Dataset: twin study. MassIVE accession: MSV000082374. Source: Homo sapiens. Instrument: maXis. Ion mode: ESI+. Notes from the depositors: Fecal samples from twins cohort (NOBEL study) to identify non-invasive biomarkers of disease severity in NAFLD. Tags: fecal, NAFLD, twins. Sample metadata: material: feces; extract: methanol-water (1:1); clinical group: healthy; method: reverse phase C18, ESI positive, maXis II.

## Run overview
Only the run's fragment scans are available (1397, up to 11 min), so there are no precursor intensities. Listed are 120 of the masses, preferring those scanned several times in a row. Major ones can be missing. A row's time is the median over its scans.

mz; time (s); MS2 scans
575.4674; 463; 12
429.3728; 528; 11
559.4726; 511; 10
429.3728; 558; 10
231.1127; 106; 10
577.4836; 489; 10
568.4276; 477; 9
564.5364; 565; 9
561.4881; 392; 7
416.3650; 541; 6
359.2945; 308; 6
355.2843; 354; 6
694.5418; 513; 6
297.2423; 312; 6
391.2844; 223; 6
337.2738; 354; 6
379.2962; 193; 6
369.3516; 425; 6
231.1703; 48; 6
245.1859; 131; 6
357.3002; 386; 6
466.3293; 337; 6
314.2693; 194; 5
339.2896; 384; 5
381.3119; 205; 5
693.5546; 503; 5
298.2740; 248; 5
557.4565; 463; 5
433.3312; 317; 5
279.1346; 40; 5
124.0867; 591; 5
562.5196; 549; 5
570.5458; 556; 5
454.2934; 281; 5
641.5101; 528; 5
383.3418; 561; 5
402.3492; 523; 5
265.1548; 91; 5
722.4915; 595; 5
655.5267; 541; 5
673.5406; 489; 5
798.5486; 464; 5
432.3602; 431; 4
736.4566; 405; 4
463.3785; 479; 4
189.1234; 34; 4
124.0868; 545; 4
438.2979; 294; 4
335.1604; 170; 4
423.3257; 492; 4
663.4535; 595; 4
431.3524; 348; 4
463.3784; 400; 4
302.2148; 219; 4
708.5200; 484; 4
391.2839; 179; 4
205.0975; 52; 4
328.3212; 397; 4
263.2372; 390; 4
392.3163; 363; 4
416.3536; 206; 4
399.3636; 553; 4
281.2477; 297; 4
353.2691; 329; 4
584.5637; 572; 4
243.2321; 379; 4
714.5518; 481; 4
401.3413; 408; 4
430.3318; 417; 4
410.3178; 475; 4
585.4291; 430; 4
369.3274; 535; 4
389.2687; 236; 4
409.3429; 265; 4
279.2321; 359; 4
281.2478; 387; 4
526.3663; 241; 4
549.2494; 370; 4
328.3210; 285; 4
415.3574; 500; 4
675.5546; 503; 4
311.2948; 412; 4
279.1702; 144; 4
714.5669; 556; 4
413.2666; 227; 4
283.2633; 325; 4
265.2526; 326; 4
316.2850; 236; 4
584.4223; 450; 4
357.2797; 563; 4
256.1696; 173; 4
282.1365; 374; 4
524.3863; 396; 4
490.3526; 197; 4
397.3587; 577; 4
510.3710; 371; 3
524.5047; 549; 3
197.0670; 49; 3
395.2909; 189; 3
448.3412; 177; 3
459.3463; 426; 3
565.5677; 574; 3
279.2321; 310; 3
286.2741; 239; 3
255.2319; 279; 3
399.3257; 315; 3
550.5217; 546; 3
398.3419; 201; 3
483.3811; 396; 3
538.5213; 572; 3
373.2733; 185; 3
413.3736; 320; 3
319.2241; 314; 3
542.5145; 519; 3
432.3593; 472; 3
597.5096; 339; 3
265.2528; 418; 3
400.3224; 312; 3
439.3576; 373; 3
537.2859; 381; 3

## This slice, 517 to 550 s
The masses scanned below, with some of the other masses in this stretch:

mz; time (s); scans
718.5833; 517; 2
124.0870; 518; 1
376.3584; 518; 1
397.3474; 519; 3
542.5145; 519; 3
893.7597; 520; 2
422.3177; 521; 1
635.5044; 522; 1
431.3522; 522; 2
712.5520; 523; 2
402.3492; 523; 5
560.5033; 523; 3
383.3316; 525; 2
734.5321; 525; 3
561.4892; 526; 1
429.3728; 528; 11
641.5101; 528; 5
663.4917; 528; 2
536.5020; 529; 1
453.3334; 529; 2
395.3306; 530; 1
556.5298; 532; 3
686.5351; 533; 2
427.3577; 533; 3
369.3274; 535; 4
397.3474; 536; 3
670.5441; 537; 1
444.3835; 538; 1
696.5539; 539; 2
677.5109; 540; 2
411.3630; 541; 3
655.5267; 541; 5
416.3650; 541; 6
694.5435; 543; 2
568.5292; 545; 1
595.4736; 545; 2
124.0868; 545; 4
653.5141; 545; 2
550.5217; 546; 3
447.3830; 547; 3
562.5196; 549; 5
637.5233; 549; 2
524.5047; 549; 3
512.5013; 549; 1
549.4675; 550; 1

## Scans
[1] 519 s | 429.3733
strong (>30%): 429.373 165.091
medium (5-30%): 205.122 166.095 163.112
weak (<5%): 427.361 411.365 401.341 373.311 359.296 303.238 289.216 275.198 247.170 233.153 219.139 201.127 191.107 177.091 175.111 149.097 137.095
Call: Composition C29H49O2+; not identified further. (p = 0.93).
Assigned peaks: 163.112 C11H15O+ | 165.091 C10H13O2+ | 175.111 C12H15O+ | 177.091 C11H13O2+ | 191.107 C12H15O2+ | 201.127 C14H17O+ | 205.122 C13H17O2+ | 219.139 C14H19O2+ | 233.153 C15H21O2+ | 247.170 C16H23O2+ | 289.216 C19H29O2+ | 373.311 C25H41O2+ loss of C4H8 | 401.341 C27H45O2+ loss of C2H4 | 429.373 C29H49O2+ precursor

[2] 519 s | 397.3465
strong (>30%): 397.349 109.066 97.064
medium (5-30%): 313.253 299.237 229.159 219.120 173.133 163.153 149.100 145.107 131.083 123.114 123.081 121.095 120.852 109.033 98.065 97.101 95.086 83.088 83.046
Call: Composition C28H45O+; not identified further. (p = 0.96).
Assigned peaks: 95.086 C7H11+ | 97.064 C6H9O+ | 97.101 C7H13+ | 109.066 C7H9O+ | 123.081 C8H11O+ | 173.133 C13H17+ | 229.159 C16H21O+ | 299.237 C21H31O+ loss of C7H14 | 313.253 C22H33O+ loss of C6H12 | 397.349 C28H45O+ precursor
Structure candidates for C28H44O [M+H]+, most likely first: 0.14 C=C(C)C(C)CCC(C)C1CCC2C3CCC4=CC(=O)CCC4(C)C3CCC12C | 0.10 CC(C)=C(C)CCC(C)C1CCC2C3CCC4=CC(=O)CCC4(C)C3CCC12C | 0.09 CC(C)C(C)C=CC(C)C1CCC2C3CCC4=CC(=O)CCC4(C)C3CCC12C | 0.09 C=CC(C)CCCC(C)C1CCC2C3CCC4=CC(=O)CCC4(C)C3CCC12C | 0.05 Ergosta-4,24(28)-dien-3-one, C=C(CCC(C)C1CCC2C3CCC4=CC(=O)CCC4(C)C3CCC12C)C(C)C | 0.53 not listed

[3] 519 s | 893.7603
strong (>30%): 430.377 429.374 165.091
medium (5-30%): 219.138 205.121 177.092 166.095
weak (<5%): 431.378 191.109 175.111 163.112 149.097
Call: Composition C58H101O6+; not identified further. (p = 0.97).
Assigned peaks: 149.097 C10H13O+ | 163.112 C11H15O+ | 165.091 C10H13O2+ | 177.092 C11H13O2+ | 219.138 C14H19O2+ | 429.374 C29H49O2+

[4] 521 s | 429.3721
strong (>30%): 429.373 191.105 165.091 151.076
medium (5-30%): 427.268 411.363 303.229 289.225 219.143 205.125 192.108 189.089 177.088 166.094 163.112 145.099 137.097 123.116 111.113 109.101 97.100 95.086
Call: Composition C29H49O2+; not identified further. (p = 0.99).
Assigned peaks: 95.086 C7H11+ | 109.101 C8H13+ | 137.097 C9H13O+ | 151.076 C9H11O2+ | 163.112 C11H15O+ | 165.091 C10H13O2+ | 411.363 C29H47O+ loss of H2O | 429.373 C29H49O2+ precursor

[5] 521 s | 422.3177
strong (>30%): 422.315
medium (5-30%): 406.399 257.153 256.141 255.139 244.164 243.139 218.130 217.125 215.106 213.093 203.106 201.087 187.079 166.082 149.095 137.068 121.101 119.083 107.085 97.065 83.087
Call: By mass alone: 121.101 C9H13+, 107.085 C8H11+, 97.065 C6H9O+. Formula: undetermined. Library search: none.

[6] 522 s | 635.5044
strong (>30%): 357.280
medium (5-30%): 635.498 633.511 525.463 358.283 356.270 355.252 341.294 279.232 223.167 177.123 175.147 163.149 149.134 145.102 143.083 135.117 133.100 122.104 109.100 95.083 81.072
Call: Ion formula probably C42H67O4+. (p = 0.76).
Assigned peaks: 133.100 C10H13+ | 135.117 C10H15+ | 279.232 C18H31O2+ | 357.280 C24H37O2+ | 635.498 C42H67O4+ precursor

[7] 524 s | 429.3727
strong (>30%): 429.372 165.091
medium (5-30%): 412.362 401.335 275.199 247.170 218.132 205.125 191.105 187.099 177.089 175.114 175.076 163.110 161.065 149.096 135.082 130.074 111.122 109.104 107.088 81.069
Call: Composition C29H49O2+; not identified further. (p = 0.98).
Assigned peaks: 81.069 C6H9+ | 149.096 C10H13O+ | 165.091 C10H13O2+ | 175.076 C11H11O2+ | 247.170 C16H23O2+ | 429.372 C29H49O2+ precursor

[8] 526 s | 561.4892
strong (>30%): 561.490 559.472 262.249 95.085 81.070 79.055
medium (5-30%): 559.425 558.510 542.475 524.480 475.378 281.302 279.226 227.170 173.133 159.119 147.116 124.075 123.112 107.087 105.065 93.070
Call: Ion formula probably C36H65O4+.

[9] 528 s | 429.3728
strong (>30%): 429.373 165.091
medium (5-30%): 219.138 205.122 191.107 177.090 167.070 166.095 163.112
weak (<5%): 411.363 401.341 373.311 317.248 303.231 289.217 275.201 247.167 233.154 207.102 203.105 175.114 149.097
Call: Composition C29H49O2+; not identified further. (p = 0.99). Likely class: Prenol lipids.
Assigned peaks: 149.097 C10H13O+ | 163.112 C11H15O+ | 165.091 C10H13O2+ | 177.090 C11H13O2+ | 191.107 C12H15O2+ | 205.122 C13H17O2+ | 219.138 C14H19O2+ | 233.154 C15H21O2+ | 289.217 C19H29O2+ | 303.231 C20H31O2+ | 401.341 C27H45O2+ loss of C2H4 | 411.363 C29H47O+ loss of H2O | 429.373 C29H49O2+ precursor

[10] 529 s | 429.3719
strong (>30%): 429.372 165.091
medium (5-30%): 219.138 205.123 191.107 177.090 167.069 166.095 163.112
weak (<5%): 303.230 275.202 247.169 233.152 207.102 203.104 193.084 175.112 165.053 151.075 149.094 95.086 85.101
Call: Composition C29H49O2+; not identified further. (p = 0.99).
Assigned peaks: 85.101 C6H13+ | 95.086 C7H11+ | 151.075 C9H11O2+ | 163.112 C11H15O+ | 165.091 C10H13O2+ | 175.112 C12H15O+ | 191.107 C12H15O2+ | 205.123 C13H17O2+ | 219.138 C14H19O2+ | 247.169 C16H23O2+ | 429.372 C29H49O2+ precursor
Structure candidates, most likely first: 0.12 Cc1c(C)c2c(c(C)c1O)C=CC(C)(CCCC(C)CCCC(C)CCCC(C)C)O2 as [M+H]+ | 0.09 Tocopherylquinone, CC1=C(C)C(=O)C(CCC(C)(O)CCCC(C)CCCC(C)CCCC(C)C)=C(C)C1=O as [M+H-H2O]+ | 0.04 Cc1c(C)c2c(c(C)c1O)CCC(C)(CCCC(C)CCCC(C)CCCC(C)(C)O)O2 as [M+H-H2O]+ | 0.03 13-hydroxy-alpha-tocopherol, Cc1c(C)c2c(c(C)c1O)CCC(C)(CCCC(C)CCCC(C)CCCC(C)CO)O2 as [M+H-H2O]+ | 0.72 not listed

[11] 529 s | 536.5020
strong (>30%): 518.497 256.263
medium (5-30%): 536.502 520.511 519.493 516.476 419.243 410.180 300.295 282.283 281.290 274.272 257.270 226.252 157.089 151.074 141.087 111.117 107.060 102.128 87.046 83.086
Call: Ion formula probably C34H66NO3+. A better scan would help confirm this.

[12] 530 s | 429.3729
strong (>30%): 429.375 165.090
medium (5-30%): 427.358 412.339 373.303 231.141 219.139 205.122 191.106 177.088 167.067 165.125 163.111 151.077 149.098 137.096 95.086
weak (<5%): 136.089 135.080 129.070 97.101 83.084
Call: Composition C29H49O2+; not identified further. (p = 0.99).
Assigned peaks: 95.086 C7H11+ | 97.101 C7H13+ | 129.070 C10H9+ | 135.080 C9H11O+ | 137.096 C9H13O+ | 163.111 C11H15O+ | 165.090 C10H13O2+ | 191.106 C12H15O2+ | 205.122 C13H17O2+ | 219.139 C14H19O2+ | 429.375 C29H49O2+ precursor

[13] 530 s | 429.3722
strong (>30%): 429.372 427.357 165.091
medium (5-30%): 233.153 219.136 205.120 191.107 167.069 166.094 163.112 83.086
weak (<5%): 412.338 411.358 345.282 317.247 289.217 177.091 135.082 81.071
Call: Composition C29H49O2+; not identified further. (p = 0.99).
Assigned peaks: 81.071 C6H9+ | 83.086 C6H11+ | 163.112 C11H15O+ | 165.091 C10H13O2+ | 177.091 C11H13O2+ | 191.107 C12H15O2+ | 233.153 C15H21O2+ | 429.372 C29H49O2+ precursor

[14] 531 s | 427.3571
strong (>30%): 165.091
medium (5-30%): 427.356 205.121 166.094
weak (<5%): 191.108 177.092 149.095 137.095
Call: Composition C29H47O2+; not identified further. (p = 0.94).
Assigned peaks: 137.095 C9H13O+ | 165.091 C10H13O2+ | 177.092 C11H13O2+ | 427.356 C29H47O2+ precursor
Structure candidates for C29H46O2 [M+H]+, most likely first: 0.31 CC(C)=CCCC(C)=CCCC(C)CCCC1(C)CCc2c(C)c(O)c(C)c(C)c2O1 | 0.69 not listed

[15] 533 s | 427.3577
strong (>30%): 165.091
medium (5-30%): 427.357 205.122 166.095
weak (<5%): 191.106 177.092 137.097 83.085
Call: Composition C29H47O2+; not identified further. (p = 0.94).
Assigned peaks: 83.085 C6H11+ | 165.091 C10H13O2+ | 177.092 C11H13O2+ | 205.122 C13H17O2+ | 427.357 C29H47O2+ precursor
Structure candidates for C29H46O2 [M+H]+, most likely first: 0.31 CC(C)=CCCC(C)=CCCC(C)CCCC1(C)CCc2c(C)c(O)c(C)c(C)c2O1 | 0.69 not listed

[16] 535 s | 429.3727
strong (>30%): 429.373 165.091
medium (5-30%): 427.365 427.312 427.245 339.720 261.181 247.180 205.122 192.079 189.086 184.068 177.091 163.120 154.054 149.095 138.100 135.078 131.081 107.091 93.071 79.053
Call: Composition C29H49O2+; not identified further. (p = 0.99).
Assigned peaks: 79.053 C6H7+ | 165.091 C10H13O2+ | 177.091 C11H13O2+ | 205.122 C13H17O2+ | 429.373 C29H49O2+ precursor

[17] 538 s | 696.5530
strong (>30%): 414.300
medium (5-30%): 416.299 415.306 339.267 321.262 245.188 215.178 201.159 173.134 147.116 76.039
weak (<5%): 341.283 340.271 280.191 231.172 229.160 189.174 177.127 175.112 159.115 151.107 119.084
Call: By mass alone: 147.116 C11H15+, 76.039 C2H6NO2+. Formula: undetermined. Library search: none.

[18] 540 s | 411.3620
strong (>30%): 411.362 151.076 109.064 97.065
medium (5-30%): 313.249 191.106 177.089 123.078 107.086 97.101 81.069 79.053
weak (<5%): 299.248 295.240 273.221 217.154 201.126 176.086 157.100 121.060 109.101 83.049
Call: Likely formula C29H46O ([M+H]+, ion C29H47O+). A better scan would help confirm this. (p = 0.71).
Assigned peaks: 81.069 C6H9+ | 83.049 C5H7O+ | 97.065 C6H9O+ | 97.101 C7H13+ | 107.086 C8H11+ | 109.064 C7H9O+ | 109.101 C8H13+ | 157.100 C12H13+ | 273.221 C19H29O+ | 411.362 C29H47O+ precursor
Structure candidates for C29H46O [M+H]+, most likely first: 0.10 Stigmasta-4,22-dien-3-one, CCC(C=CC(C)C1CCC2C3CCC4=CC(=O)CCC4(C)C3CCC12C)C(C)C | 0.05 C=C(CCC(C)C1CCC2C3CCC4=CC(=O)CCC4(C)C3CCC12C)C(C)(C)C | 0.04 C=C(CCC(C)C1CCC2C3CCC4=CC(=O)CCC4(C)C3CCC12C)C(C)CC | 0.04 CC=C(CCC(C)C1CCC2C3CCC4=CC(=O)CCC4(C)C3CCC12C)C(C)C | 0.03 CCC(=CCC(C)C)C(C)C1CCC2C3CCC4=CC(=O)CCC4(C)C3CCC12C | 0.74 not listed

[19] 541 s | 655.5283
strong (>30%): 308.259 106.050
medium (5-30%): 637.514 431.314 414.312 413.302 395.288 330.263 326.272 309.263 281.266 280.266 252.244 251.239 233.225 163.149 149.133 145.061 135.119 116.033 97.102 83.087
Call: Likely formula C37H70N2O7 ([M+H]+, ion C37H71N2O7+). (p = 0.97).
Assigned peaks: 97.102 C7H13+ | 106.050 C3H8NO3+ | 145.061 C5H9N2O3+ | 149.133 C11H17+ | 308.259 C19H34NO2+ | 326.272 C22H34N2+• | 330.263 C18H36NO4+ | 413.302 C22H41N2O5+ | 637.514 C37H69N2O6+ loss of H2O
Structure candidates for C37H70N2O7 [M+H]+, most likely first: 0.45 CC(C)CCCCCCCCCCCC(=O)OC(CCCCCCCCCCCC(C)C)CC(=O)NCC(=O)NC(CO)C(=O)O | 0.07 NAGlySer 15:0/17:0, CCCCCCCCCCCCCCC(=O)OC(CCCCCCCC)CCCCCCCC(=O)NCC(=O)NC(CO)C(=O)O | 0.48 not listed

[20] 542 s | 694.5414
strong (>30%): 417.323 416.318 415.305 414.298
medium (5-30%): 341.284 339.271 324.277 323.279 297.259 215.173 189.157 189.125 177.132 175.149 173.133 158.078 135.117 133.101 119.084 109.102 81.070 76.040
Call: Ion formula probably C44H72NO5+. (p = 0.80).
Assigned peaks: 81.070 C6H9+ | 133.101 C10H13+ | 135.117 C10H15+ | 173.133 C13H17+ | 175.149 C13H19+ | 297.259 C22H33+ | 341.284 C24H37O+ | 414.298 C26H40NO3+ | 416.318 C26H42NO3+

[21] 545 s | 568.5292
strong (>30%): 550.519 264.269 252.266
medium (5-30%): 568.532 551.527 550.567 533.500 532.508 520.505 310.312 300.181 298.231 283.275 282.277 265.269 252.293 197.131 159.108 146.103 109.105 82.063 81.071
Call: Probably Cer 35:1;O3, C35H69NO4, as [M+H]+. (p = 0.74).
Assigned peaks: 81.071 C6H9+ | 264.269 C18H34N+ | 310.312 C20H40NO+ | 532.508 C35H66NO2+ loss of 2 H2O | 550.519 C35H68NO3+ loss of H2O | 568.532 C35H70NO4+ precursor

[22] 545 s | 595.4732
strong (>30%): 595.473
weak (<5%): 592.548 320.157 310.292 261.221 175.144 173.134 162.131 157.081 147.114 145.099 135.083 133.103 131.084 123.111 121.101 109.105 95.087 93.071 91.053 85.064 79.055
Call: Ion formula probably C39H63O4+.

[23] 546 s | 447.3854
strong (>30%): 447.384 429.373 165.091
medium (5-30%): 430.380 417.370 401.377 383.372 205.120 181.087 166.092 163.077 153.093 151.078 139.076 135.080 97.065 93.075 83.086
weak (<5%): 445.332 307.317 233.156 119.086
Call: Likely formula C29H50O3 ([M+H]+, ion C29H51O3+). (p = 0.91). Likely class: Prenol lipids.
Assigned peaks: 83.086 C6H11+ | 97.065 C6H9O+ | 119.086 C9H11+ | 135.080 C9H11O+ | 139.076 C8H11O2+ | 165.091 C10H13O2+ | 181.087 C10H13O3+ | 401.377 C28H49O+ loss of CH2O2 | 429.373 C29H49O2+ loss of H2O | 430.380 C29H50O2+• | 447.384 C29H51O3+ precursor
Structure candidates for C29H50O3 [M+H]+, most likely first: 0.49 Tocopherylquinone, CC1=C(C)C(=O)C(CCC(C)(O)CCCC(C)CCCC(C)CCCC(C)C)=C(C)C1=O | 0.08 CC1=C(C)C2(O)OC(C)(CCCC(C)CCCC(C)CCCC(C)C)CCC2=C(C)C1=O | 0.07 Cc1c(O)c(C)c2c(c1CO)OC(C)(CCCC(C)CCCC(C)CCCC(C)C)CC2 | 0.04 CC1=C(C)C(=O)C2(CCC(C)CCCC(C)CCCC(C)CCCC(C)C)OC2(C)C1=O | 0.03 CC1=C(C)C2=C(CCC(C)(CCCC(C)CCCC(C)CCCC(C)C)O2)C(C)(O)C1=O | 0.29 not listed

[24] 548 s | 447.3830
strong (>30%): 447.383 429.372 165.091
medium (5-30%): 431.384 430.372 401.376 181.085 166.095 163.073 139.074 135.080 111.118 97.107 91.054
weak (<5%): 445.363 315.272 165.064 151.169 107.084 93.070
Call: Likely formula C29H50O3 ([M+H]+, ion C29H51O3+). (p = 0.90).
Assigned peaks: 91.054 C7H7+ | 135.080 C9H11O+ | 139.074 C8H11O2+ | 165.091 C10H13O2+ | 181.085 C10H13O3+ | 401.376 C28H49O+ loss of CH2O2 | 429.372 C29H49O2+ loss of H2O | 447.383 C29H51O3+ precursor
Structure candidates for C29H50O3 [M+H]+, most likely first: 0.25 Tocopherylquinone, CC1=C(C)C(=O)C(CCC(C)(O)CCCC(C)CCCC(C)CCCC(C)C)=C(C)C1=O | 0.15 Cc1c(C)c2c(c(C)c1O)CCC(C)(CCCC(C)CC(O)CC(C)CCCC(C)C)O2 | 0.08 13-hydroxy-alpha-tocopherol, Cc1c(C)c2c(c(C)c1O)CCC(C)(CCCC(C)CCCC(C)CCCC(C)CO)O2 | 0.08 Cc1c(C)c2c(c(C)c1O)CCC(C)(CCCC(C)CCCC(C)CCCC(C)(C)O)O2 | 0.44 not listed

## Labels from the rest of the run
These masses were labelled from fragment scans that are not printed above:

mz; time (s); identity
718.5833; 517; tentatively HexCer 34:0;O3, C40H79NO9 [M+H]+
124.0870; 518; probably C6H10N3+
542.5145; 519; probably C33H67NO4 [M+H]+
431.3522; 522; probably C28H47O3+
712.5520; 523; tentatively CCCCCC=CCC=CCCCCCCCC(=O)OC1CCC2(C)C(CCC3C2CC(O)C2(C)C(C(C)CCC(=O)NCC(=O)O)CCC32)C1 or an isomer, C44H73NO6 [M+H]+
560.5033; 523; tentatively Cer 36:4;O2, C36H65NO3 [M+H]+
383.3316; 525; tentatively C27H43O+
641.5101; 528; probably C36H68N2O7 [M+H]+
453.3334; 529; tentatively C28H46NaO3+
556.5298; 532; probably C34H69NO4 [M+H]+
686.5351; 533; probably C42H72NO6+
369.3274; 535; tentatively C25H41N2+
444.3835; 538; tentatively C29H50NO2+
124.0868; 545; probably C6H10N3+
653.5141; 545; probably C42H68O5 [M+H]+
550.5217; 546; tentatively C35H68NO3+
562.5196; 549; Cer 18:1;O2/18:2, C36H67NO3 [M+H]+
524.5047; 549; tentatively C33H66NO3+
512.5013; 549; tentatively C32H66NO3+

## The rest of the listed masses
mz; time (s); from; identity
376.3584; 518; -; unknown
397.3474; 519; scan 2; C28H45O+
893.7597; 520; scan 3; C58H101O6+
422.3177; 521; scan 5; unknown
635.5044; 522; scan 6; tentatively C42H67O4+
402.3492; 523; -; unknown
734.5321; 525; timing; probably [M+Na]+ of the molecule that gives 712.5520 (C44H73NO6)
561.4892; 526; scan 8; tentatively C36H65O4+
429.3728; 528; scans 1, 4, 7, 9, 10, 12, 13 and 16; C29H49O2+
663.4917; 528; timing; probably [M+Na]+ of the molecule that gives 641.5101 (C36H68N2O7)
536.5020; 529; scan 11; tentatively C34H66NO3+
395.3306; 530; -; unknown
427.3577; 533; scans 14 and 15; C29H47O2+
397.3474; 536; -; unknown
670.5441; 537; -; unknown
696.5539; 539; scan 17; unknown
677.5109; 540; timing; probably [M+Na]+ of the molecule that gives 655.5267 (C37H70N2O7)
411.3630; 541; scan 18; probably C29H46O [M+H]+
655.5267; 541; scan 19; probably C37H70N2O7 [M+H]+
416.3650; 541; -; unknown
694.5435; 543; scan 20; tentatively C44H72NO5+
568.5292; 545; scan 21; likely Cer 35:1;O3, C35H69NO4 [M+H]+
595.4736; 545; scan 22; tentatively C39H63O4+
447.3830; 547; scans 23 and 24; probably C29H50O3 [M+H]+
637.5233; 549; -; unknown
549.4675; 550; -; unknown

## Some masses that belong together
- At 523 s, 2 masses probably come from one molecule, tentatively CCCCCC=CCC=CCCCCCCCC(=O)OC1CCC2(C)C(CCC3C2CC(O)C2(C)C(C(C)CCC(=O)NCC(=O)O)CCC32)C1 or an isomer (C44H73NO6): 712.5520 [M+H]+ and 734.5321 [M+Na]+.
- At 528 s, 2 masses probably come from one molecule, C36H68N2O7: 641.5101 [M+H]+ and 663.4917 [M+Na]+.
- At 541 s, 2 masses probably come from one molecule, C37H70N2O7: 655.5267 [M+H]+ and 677.5109 [M+Na]+.